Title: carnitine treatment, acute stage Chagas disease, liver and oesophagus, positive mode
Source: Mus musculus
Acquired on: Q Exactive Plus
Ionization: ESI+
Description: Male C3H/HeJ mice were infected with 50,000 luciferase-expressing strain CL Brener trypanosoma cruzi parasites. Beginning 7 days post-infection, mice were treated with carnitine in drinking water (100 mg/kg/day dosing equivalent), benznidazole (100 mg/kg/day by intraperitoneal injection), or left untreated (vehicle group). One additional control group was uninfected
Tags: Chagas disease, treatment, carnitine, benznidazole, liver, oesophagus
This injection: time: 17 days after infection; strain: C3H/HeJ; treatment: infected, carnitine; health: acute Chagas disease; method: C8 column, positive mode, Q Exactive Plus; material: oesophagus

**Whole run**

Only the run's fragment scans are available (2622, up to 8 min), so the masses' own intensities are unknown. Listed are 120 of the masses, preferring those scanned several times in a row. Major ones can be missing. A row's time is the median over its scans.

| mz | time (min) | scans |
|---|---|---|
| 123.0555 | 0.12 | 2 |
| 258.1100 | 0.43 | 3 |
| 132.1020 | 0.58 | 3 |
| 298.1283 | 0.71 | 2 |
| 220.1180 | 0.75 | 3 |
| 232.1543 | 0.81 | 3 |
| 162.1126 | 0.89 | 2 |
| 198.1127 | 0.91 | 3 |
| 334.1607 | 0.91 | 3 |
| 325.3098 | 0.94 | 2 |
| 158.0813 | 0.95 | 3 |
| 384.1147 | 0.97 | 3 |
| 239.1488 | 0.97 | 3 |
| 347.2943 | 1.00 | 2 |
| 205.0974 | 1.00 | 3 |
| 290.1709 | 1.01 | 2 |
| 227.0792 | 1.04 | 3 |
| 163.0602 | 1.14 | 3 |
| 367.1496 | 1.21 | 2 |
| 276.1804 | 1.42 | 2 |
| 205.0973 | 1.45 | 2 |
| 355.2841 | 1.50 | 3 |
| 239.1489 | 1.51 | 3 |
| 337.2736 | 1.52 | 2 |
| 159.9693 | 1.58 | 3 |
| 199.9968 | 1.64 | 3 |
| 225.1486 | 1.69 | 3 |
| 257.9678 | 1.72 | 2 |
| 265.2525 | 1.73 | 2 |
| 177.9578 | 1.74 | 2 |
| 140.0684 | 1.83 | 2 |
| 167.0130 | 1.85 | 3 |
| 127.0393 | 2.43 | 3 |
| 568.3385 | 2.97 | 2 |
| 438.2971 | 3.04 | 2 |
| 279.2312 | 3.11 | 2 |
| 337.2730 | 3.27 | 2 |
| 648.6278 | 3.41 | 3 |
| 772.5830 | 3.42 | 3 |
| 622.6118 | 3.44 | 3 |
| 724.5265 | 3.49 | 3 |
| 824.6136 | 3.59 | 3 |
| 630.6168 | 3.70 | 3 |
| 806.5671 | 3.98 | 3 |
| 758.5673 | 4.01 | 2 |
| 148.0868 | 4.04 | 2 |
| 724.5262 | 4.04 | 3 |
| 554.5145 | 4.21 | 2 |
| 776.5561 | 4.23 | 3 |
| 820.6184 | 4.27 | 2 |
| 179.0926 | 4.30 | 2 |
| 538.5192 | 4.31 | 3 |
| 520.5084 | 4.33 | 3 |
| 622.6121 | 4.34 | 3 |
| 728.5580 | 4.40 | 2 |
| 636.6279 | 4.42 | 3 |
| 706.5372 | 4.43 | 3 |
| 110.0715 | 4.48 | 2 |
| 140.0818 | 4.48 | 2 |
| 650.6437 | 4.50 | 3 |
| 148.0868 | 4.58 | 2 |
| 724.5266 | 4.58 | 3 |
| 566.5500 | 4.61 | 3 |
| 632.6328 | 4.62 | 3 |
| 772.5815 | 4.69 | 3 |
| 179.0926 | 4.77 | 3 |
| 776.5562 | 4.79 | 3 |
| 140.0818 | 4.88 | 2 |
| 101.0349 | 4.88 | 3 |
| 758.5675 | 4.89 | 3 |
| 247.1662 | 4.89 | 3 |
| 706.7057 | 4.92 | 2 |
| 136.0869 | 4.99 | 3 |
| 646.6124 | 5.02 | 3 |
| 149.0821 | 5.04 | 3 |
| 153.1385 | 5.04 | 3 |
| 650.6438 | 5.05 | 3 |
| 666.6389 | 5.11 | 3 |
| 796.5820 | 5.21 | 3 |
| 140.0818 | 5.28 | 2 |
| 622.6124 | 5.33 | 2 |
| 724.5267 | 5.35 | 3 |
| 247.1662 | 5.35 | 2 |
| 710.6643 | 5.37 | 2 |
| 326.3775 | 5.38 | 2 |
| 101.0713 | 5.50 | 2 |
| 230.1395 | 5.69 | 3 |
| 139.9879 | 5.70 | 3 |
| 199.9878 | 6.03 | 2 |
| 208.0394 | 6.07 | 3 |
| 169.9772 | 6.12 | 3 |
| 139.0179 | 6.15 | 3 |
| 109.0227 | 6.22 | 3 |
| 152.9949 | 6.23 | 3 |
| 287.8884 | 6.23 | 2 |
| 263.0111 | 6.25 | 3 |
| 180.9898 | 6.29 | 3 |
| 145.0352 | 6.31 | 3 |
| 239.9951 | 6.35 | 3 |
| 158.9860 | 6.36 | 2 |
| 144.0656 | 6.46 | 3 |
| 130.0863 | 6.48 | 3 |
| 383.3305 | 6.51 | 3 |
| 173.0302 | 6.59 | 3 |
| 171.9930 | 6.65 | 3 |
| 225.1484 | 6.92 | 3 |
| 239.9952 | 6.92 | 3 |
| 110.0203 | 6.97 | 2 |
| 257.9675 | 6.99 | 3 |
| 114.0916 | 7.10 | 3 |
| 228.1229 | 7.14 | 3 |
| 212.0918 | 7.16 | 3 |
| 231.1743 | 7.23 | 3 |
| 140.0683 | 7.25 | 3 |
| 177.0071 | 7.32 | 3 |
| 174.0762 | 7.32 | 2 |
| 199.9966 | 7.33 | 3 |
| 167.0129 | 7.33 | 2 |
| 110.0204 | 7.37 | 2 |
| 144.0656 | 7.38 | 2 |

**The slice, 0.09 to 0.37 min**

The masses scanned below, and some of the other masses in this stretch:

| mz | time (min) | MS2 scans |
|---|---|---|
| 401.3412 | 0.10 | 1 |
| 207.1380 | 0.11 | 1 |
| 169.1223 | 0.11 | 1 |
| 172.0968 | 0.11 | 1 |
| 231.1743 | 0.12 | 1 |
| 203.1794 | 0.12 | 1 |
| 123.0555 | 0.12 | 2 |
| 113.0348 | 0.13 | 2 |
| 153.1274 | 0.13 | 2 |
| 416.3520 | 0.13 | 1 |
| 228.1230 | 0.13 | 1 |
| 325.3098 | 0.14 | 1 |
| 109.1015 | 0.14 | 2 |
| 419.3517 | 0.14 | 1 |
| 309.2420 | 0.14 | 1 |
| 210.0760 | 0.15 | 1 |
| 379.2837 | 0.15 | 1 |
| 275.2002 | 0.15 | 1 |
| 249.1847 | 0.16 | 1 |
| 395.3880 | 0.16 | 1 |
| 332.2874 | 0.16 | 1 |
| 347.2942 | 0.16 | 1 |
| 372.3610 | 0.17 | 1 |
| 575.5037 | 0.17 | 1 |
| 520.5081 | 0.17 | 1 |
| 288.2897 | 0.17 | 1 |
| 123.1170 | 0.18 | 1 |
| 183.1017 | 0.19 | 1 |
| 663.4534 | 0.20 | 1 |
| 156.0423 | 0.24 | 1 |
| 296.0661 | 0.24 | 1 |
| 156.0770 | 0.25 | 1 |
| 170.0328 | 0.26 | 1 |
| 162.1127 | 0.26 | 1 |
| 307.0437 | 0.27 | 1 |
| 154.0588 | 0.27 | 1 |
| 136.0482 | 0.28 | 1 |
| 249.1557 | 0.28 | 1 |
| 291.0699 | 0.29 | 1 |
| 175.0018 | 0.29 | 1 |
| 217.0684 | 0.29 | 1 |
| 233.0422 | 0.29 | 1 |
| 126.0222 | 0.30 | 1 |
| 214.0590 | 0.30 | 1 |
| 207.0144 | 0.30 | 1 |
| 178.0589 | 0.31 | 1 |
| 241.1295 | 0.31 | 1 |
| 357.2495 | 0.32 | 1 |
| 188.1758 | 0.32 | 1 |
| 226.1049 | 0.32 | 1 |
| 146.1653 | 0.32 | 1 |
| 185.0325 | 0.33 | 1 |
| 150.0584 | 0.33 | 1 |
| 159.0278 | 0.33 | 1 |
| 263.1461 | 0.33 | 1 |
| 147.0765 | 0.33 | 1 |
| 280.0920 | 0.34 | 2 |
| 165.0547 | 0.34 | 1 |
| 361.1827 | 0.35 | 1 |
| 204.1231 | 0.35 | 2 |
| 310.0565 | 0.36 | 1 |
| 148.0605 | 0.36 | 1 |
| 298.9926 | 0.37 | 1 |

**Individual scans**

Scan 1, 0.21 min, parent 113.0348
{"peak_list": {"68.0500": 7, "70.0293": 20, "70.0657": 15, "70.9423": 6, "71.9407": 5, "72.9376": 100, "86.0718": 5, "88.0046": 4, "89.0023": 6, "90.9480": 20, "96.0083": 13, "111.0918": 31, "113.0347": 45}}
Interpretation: Ion formula C4H5N2O2+; adduct and structure open. This scan alone may not settle the call. Some main peaks are unassigned, so the spectrum may be mixed.

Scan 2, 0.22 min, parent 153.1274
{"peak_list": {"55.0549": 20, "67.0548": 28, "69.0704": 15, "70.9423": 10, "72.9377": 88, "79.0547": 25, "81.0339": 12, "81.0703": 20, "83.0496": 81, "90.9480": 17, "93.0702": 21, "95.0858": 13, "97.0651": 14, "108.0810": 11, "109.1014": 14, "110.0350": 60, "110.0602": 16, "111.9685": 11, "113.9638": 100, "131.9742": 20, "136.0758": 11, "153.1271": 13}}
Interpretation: Ion C10H17O+, likely [M+H]+ of C10H16O; structure open.

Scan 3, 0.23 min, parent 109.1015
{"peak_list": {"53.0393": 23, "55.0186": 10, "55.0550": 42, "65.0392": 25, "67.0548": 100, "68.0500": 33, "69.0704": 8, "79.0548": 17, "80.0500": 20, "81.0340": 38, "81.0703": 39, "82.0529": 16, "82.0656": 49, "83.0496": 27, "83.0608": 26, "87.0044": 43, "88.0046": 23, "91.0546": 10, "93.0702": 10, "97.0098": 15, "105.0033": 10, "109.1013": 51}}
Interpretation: Ion formula C8H13+; adduct and structure open. This scan alone may not settle the call.

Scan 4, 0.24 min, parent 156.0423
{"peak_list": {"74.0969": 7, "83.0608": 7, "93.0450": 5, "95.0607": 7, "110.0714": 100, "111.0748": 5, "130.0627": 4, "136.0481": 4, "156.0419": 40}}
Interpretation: Unassigned.

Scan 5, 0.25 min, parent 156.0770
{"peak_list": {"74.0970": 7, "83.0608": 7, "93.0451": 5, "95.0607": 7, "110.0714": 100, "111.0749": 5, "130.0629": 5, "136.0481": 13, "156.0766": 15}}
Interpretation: C6H9N3O2, seen as [M+H]+. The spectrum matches histidine, NC(Cc1cnc[nH]1)C(=O)O (MSI level 2).
Assigned peaks: m/z 83.0608 C4H7N2+ (loss of C2H3NO2); m/z 93.0451 C5H5N2+ (loss of CH5NO2); m/z 95.0607 C5H7N2+ (loss of CH3NO2); m/z 110.0714 C5H8N3+ histidine immonium; m/z 156.0766 C6H10N3O2+ (precursor)

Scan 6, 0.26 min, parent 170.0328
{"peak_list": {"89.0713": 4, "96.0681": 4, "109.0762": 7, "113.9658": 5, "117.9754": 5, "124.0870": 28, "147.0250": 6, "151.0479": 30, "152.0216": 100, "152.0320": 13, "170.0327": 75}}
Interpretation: Ion formula probably C4H9KN3O2+. This ion alone may not settle the call.
Assigned peaks: m/z 89.0713 C3H9N2O+ (loss of CKNO); m/z 152.0216 C4H7KN3O+ (loss of H2O); m/z 170.0327 C4H9KN3O2+ (precursor)

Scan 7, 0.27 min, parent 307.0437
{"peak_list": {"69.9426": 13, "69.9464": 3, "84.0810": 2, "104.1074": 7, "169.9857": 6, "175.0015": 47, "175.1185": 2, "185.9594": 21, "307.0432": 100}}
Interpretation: [M+K]+ of C10H12N4O5, probably Inosine, O=c1nc[nH]c2c1ncn2C1OC(CO)C(O)C1O. This ion alone may not settle the call.
Assigned peaks: m/z 84.0810 C5H10N+; m/z 169.9857 C4H5KNO4+; m/z 175.0015 C5H4KN4O+; m/z 307.0432 C10H12KN4O5+ (precursor)

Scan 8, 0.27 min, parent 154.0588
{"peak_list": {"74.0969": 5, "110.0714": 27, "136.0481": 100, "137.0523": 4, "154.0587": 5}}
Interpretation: [M+Na]+ of C4H9N3O2, probably Creatine, CN(CC(=O)O)C(=N)N. This ion alone may not settle the call.
Assigned peaks: m/z 136.0481 C4H7N3NaO+ (loss of H2O); m/z 154.0587 C4H9N3NaO2+ (precursor)

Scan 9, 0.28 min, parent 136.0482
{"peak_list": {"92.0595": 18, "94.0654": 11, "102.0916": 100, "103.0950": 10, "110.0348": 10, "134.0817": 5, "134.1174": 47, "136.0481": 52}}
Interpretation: Ion formula probably C4H7N3NaO+. This ion alone may not settle the call. Some main peaks are unassigned, so the spectrum may be mixed.

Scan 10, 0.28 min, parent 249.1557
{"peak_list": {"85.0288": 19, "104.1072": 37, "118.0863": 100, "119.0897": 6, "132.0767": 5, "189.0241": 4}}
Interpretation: Low-mass fragments fit 118.0863 C5H12NO2+, 104.1072 C5H14NO+. Commonly read as 104.1072 (choline), though other structures fit. Ranked ion formulas (unconfirmed): C9H21N4O4+, score 0.10.

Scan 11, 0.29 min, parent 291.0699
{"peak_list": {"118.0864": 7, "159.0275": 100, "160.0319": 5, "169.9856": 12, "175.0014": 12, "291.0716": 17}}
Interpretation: Comes out with scan 7, and the two masses fit one molecule, C10H12N4O5, as [M+K]+ there and [M+Na]+ here. [M+Na]+ of C10H12N4O5, probably Inosine, O=c1nc[nH]c2c1ncn2C1OC(CO)C(O)C1O.
Assigned peaks: m/z 159.0275 C5H4N4NaO+; m/z 175.0014 C7H4NaO4+; m/z 291.0716 C10H12N4NaO5+ (precursor)
Chance of each structure for C10H12N4O5 [M+Na]+: Inosine, O=c1nc[nH]c2c1ncn2C1OC(CO)C(O)C1O (73%); Allopurinol riboside, OCC1OC(n2ncc3c(O)ncnc32)C(O)C1O (4%); something else (23%)

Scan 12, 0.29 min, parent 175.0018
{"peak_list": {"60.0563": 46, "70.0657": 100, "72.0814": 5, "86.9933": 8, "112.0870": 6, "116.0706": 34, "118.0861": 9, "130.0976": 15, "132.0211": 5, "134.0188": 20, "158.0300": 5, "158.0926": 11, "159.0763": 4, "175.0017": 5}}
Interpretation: No confident match or formula.

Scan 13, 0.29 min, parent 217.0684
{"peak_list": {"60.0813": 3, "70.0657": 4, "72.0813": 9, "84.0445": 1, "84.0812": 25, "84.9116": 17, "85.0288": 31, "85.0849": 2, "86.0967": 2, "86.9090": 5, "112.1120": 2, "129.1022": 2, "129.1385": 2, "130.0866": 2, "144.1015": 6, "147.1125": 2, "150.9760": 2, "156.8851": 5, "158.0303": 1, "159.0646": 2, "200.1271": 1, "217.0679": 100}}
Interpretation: Low-mass fragments fit 70.0657 C4H8N+.

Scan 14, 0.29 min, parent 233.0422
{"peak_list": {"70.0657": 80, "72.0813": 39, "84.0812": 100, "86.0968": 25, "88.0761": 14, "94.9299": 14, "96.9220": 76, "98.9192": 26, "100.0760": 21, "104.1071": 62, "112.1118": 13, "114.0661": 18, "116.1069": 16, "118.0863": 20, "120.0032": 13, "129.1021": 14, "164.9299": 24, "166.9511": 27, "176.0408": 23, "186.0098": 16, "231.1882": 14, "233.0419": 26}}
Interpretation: Low-mass fragments fit 114.0661 C4H8N3O+, 100.0760 C5H10NO+, 88.0761 C4H10NO+, 84.0812 C5H10N+, 72.0813 C4H10N+, 70.0657 C4H8N+. Commonly read as 84.0812 (lysine or pipecolate immonium), 70.0657 (proline immonium), though other structures fit.

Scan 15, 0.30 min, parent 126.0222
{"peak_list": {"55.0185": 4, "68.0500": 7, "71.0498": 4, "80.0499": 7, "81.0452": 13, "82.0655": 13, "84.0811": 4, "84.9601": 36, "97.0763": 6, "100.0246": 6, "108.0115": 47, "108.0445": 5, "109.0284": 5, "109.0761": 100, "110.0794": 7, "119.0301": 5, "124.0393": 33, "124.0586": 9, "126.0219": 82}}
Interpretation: Ion formula C2H8NO3S+; adduct and structure open. Some main peaks are unassigned, so the spectrum may be mixed.

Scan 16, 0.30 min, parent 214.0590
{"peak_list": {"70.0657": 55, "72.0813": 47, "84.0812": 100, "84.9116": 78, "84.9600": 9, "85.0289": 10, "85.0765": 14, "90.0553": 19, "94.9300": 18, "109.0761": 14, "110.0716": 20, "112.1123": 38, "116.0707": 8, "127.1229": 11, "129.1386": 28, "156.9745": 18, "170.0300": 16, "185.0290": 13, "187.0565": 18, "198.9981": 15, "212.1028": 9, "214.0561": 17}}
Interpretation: [M+K]+ of C6H13N3O3; best candidate, uncertain: Citrulline, NC(=O)NCCCC(N)C(=O)O. This spectrum alone may not be enough to confirm it.
Assigned peaks: m/z 70.0657 C4H8N+; m/z 72.0813 C4H10N+; m/z 84.0812 C5H10N+; m/z 85.0289 C4H5O2+; m/z 85.0765 C4H9N2+; m/z 90.0553 C3H8NO2+; m/z 109.0761 C6H9N2+; m/z 110.0716 C5H8N3+; m/z 116.0707 C5H10NO2+ (loss of CH3KN2O)
Chance of each structure for C6H13N3O3 [M+K]+: Citrulline, NC(=O)NCCCC(N)C(=O)O (52%); something else (48%)

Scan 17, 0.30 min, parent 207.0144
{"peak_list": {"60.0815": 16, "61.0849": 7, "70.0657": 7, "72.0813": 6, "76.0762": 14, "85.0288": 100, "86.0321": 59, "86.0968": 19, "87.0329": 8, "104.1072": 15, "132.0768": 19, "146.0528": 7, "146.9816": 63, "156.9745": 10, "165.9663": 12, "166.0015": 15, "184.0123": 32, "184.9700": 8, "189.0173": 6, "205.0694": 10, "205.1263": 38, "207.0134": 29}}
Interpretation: Unassigned.

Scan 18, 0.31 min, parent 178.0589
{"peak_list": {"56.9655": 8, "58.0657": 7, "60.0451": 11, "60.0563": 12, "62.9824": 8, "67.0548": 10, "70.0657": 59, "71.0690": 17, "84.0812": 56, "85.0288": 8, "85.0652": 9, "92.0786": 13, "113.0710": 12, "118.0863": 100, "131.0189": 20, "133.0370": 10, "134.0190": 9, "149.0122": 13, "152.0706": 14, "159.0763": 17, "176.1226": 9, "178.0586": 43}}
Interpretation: Comes out with scan 5, and together they fit one molecule, C6H9N3O2, as [M+H]+ there and [M+Na]+ here. So this ion is probably C6H9N3NaO2+.

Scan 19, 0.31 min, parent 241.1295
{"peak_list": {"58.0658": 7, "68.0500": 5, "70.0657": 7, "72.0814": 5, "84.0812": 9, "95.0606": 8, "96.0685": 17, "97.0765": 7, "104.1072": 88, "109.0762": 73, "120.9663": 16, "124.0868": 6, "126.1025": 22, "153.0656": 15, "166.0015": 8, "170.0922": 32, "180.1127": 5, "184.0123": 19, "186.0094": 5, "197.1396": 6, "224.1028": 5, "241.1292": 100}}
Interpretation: [M+H]+ of C10H16N4O3, probably Anserine, Cn1cncc1CC(NC(=O)CCN)C(=O)O.
Assigned peaks: m/z 58.0658 C3H8N+; m/z 68.0500 C4H6N+; m/z 70.0657 C4H8N+; m/z 72.0814 C4H10N+; m/z 84.0812 C5H10N+; m/z 95.0606 C5H7N2+; m/z 97.0765 C5H9N2+; m/z 104.1072 C5H14NO+; m/z 109.0762 C6H9N2+; m/z 124.0868 C6H10N3+; m/z 126.1025 C6H12N3+; m/z 153.0656 C7H9N2O2+ (loss of C3H8N2O); m/z 170.0922 C7H12N3O2+ (loss of C3H5NO); m/z 180.1127 C9H14N3O+ (loss of CH3NO2); m/z 197.1396 C9H17N4O+ (loss of CO2); m/z 224.1028 C10H14N3O3+ (loss of NH3); m/z 241.1292 C10H17N4O3+ (precursor)
Chance of each structure for C10H16N4O3 [M+H]+: Anserine, Cn1cncc1CC(NC(=O)CCN)C(=O)O (84%); Balenine, Cn1cnc(CC(NC(=O)CCN)C(=O)O)c1 (3%); something else (13%)

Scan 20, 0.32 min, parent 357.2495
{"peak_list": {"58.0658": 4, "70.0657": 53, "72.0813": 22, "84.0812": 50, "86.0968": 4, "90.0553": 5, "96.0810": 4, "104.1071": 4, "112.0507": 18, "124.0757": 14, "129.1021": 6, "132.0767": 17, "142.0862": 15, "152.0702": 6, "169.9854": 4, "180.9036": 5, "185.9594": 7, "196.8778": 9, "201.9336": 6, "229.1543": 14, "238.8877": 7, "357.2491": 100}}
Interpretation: Low-mass fragments fit 112.0507 C4H6N3O+, 104.1071 C5H14NO+, 96.0810 C6H10N+, 90.0553 C3H8NO2+, 86.0968 C5H12N+, 84.0812 C5H10N+, 72.0813 C4H10N+, 70.0657 C4H8N+, 58.0658 C3H8N+. Commonly read as 84.0812 (lysine or pipecolate immonium), 70.0657 (proline immonium), though other structures fit. Ranked ion formulas (unconfirmed): C17H33N4O4+, score 0.32.

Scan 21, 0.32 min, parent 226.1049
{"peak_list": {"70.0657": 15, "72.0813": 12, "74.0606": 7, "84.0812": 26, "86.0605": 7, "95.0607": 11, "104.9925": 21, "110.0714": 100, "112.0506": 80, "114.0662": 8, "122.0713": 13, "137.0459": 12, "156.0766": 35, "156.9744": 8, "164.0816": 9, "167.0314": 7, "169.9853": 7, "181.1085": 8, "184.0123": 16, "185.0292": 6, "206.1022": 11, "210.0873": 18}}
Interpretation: Ion C9H17NNaO4+, likely [M+Na]+ of C9H17NO4; structure open. This ion alone may not settle the call.
Assigned peaks: m/z 70.0657 C4H8N+; m/z 72.0813 C4H10N+; m/z 74.0606 C3H8NO+; m/z 84.0812 C5H10N+; m/z 86.0605 C4H8NO+; m/z 167.0314 C6H8NaO4+ (loss of C3H9N)

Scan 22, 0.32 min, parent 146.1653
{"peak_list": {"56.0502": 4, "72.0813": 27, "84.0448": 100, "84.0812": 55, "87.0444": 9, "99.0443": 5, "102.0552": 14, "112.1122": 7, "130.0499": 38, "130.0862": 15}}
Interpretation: Ion formula C7H20N3+; adduct and structure open. Some main peaks are unassigned, so the spectrum may be mixed.

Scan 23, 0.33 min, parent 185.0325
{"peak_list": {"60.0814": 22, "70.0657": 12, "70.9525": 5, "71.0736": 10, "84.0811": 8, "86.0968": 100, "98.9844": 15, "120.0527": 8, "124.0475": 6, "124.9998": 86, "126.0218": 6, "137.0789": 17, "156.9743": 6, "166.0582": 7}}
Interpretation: Ion formula probably C5H10KN2O3+. This ion alone may not settle the call.
Assigned peaks: m/z 60.0814 C3H10N+; m/z 70.0657 C4H8N+; m/z 70.9525 KO2+; m/z 98.9844 C2H4KO2+ (loss of C3H6N2O); m/z 124.9998 C4H6KO2+ (loss of CH4N2O)

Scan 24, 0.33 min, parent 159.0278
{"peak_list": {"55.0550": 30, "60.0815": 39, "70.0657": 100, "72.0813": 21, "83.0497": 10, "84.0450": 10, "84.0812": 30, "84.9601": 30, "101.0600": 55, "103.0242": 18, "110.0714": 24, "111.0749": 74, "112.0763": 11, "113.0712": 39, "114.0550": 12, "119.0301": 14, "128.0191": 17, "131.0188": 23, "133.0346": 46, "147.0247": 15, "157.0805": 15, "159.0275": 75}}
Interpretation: Low-mass fragments fit 83.0497 C5H7O+, 55.0550 C4H7+.

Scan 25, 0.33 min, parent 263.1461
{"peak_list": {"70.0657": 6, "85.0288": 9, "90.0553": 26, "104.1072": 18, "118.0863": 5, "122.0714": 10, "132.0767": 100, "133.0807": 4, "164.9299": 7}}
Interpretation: Elutes with scan 8, and the two masses fit one molecule, C4H9N3O2, as [M+Na]+ there and [2M+H]+ here. [2M+H]+ of C4H9N3O2; best candidate, uncertain: Creatine, CN(CC(=O)O)C(=N)N. This ion alone may not settle the call.
Assigned peaks: m/z 70.0657 C4H8N+; m/z 85.0288 C4H5O2+; m/z 90.0553 C3H8NO2+; m/z 104.1072 C5H14NO+; m/z 118.0863 C5H12NO2+; m/z 122.0714 C6H8N3+; m/z 132.0767 C4H10N3O2+

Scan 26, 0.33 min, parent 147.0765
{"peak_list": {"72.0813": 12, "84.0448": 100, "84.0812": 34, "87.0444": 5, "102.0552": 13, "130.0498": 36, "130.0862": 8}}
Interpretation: Neutral formula C5H10N2O3 ([M+H]+); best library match Glutamine, SMILES N=C(O)CCC(N)C(=O)O.
Assigned peaks: m/z 84.0448 C4H6NO+ (loss of CH5NO2); m/z 102.0552 C4H8NO2+ (loss of CH3NO); m/z 130.0498 C5H8NO3+ (loss of NH3)

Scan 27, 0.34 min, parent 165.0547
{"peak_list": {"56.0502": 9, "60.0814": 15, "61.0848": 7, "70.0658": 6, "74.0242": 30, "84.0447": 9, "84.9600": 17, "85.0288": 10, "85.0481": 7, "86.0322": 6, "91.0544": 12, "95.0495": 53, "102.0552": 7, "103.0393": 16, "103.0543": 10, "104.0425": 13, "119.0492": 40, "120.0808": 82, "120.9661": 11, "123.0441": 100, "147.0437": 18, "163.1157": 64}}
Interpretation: Precursor loses H2O to 147.0437, C2H2O to 123.0441, CH2O2 to 119.0492, C2H2O3 to 91.0544. Low-mass fragments fit 103.0543 C8H7+, 102.0552 C4H8NO2+, 95.0495 C6H7O+, 91.0544 C7H7+, 85.0288 C4H5O2+, 84.0447 C4H6NO+, 60.0814 C3H10N+, 56.0502 C3H6N+.

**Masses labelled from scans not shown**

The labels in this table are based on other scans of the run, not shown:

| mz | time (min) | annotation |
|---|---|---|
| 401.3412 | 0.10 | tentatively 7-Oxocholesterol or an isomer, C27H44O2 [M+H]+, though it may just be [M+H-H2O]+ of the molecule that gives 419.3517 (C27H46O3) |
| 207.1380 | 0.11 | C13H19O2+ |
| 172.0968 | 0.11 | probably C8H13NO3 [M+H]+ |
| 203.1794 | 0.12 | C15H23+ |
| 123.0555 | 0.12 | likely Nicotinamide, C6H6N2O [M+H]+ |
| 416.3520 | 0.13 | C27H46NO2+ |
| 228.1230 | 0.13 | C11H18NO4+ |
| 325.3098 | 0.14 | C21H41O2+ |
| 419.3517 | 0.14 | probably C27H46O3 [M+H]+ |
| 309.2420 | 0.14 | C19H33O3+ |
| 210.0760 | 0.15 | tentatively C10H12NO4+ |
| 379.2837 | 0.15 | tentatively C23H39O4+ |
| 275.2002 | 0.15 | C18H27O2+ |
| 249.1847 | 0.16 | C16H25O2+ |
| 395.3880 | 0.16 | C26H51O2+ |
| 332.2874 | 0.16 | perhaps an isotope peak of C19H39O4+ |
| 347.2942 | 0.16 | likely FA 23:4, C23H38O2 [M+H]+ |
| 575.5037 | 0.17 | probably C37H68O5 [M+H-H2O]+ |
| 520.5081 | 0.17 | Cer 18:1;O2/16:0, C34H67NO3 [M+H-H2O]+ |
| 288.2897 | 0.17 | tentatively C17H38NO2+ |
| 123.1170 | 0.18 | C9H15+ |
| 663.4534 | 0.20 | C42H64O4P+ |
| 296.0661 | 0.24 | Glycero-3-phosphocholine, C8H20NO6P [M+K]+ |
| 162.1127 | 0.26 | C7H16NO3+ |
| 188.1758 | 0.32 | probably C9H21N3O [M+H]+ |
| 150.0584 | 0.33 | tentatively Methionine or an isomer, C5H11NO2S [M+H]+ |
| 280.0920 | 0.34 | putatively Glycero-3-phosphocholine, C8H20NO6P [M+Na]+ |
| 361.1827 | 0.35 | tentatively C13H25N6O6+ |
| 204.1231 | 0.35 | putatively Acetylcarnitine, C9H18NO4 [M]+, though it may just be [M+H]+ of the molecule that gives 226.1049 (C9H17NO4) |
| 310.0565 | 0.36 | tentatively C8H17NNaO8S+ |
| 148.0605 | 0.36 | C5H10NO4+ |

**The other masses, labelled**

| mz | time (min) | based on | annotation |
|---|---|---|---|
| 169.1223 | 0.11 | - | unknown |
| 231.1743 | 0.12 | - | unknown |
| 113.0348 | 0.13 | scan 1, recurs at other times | probably C4H5N2O2+ (the spectrum may be mixed) (perhaps background, or a peak's tail) |
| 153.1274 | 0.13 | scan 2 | probably C10H16O [M+H]+ |
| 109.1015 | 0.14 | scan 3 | probably C8H13+ |
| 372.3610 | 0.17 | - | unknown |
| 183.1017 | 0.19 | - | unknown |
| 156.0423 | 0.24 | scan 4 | unknown |
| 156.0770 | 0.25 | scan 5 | putatively histidine, C6H9N3O2 [M+H]+ |
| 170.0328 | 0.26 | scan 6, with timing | probably [M+K]+ of the molecule that gives 154.0588 (likely Creatine) |
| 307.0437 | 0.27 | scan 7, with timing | probably [M+K]+ of the molecule that gives 291.0699 (likely Inosine) |
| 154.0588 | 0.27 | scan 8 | likely Creatine, C4H9N3O2 [M+Na]+ |
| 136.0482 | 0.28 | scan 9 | tentatively C4H7N3NaO+ (the spectrum may be mixed) |
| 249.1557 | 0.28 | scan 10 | unknown |
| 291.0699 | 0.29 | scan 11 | likely Inosine, C10H12N4O5 [M+Na]+ |
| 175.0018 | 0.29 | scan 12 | unknown |
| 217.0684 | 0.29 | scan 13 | unknown |
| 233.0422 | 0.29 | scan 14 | unknown |
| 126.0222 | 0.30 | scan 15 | probably C2H8NO3S+ (the spectrum may be mixed) |
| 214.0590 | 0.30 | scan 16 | tentatively Citrulline, C6H13N3O3 [M+K]+ |
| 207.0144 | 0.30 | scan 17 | unknown |
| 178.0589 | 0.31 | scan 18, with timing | probably [M+Na]+ of the molecule that gives 156.0770 (putatively histidine) |
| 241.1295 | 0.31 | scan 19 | likely Anserine, C10H16N4O3 [M+H]+ |
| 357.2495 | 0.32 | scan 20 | unknown |
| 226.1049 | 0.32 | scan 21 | probably C9H17NO4 [M+Na]+ |
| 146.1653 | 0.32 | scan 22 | probably C7H20N3+ (the spectrum may be mixed) |
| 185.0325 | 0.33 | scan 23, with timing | probably [M+K]+ of the molecule that gives 147.0765 (putatively Glutamine) |
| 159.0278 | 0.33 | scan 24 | unknown |
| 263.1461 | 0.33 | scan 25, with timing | probably [2M+H]+ of the molecule that gives 154.0588 (likely Creatine) |
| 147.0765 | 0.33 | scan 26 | putatively Glutamine, C5H10N2O3 [M+H]+ |
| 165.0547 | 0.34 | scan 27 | unknown |
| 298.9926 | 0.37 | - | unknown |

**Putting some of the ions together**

- At 0.25 min, 2 masses probably come from one molecule, putatively histidine (C6H9N3O2): 156.0770 [M+H]+ and 178.0589 [M+Na]+.
- At 0.27 min, 3 masses probably come from one molecule, likely Creatine (C4H9N3O2): 154.0588 [M+Na]+, 170.0328 [M+K]+ and 263.1461 [2M+H]+.
- At 0.29 min, 2 masses probably come from one molecule, likely Inosine (C10H12N4O5): 291.0699 [M+Na]+ and 307.0437 [M+K]+.
- At 0.33 min, 2 masses probably come from one molecule, putatively Glutamine (C5H10N2O3): 147.0765 [M+H]+ and 185.0325 [M+K]+.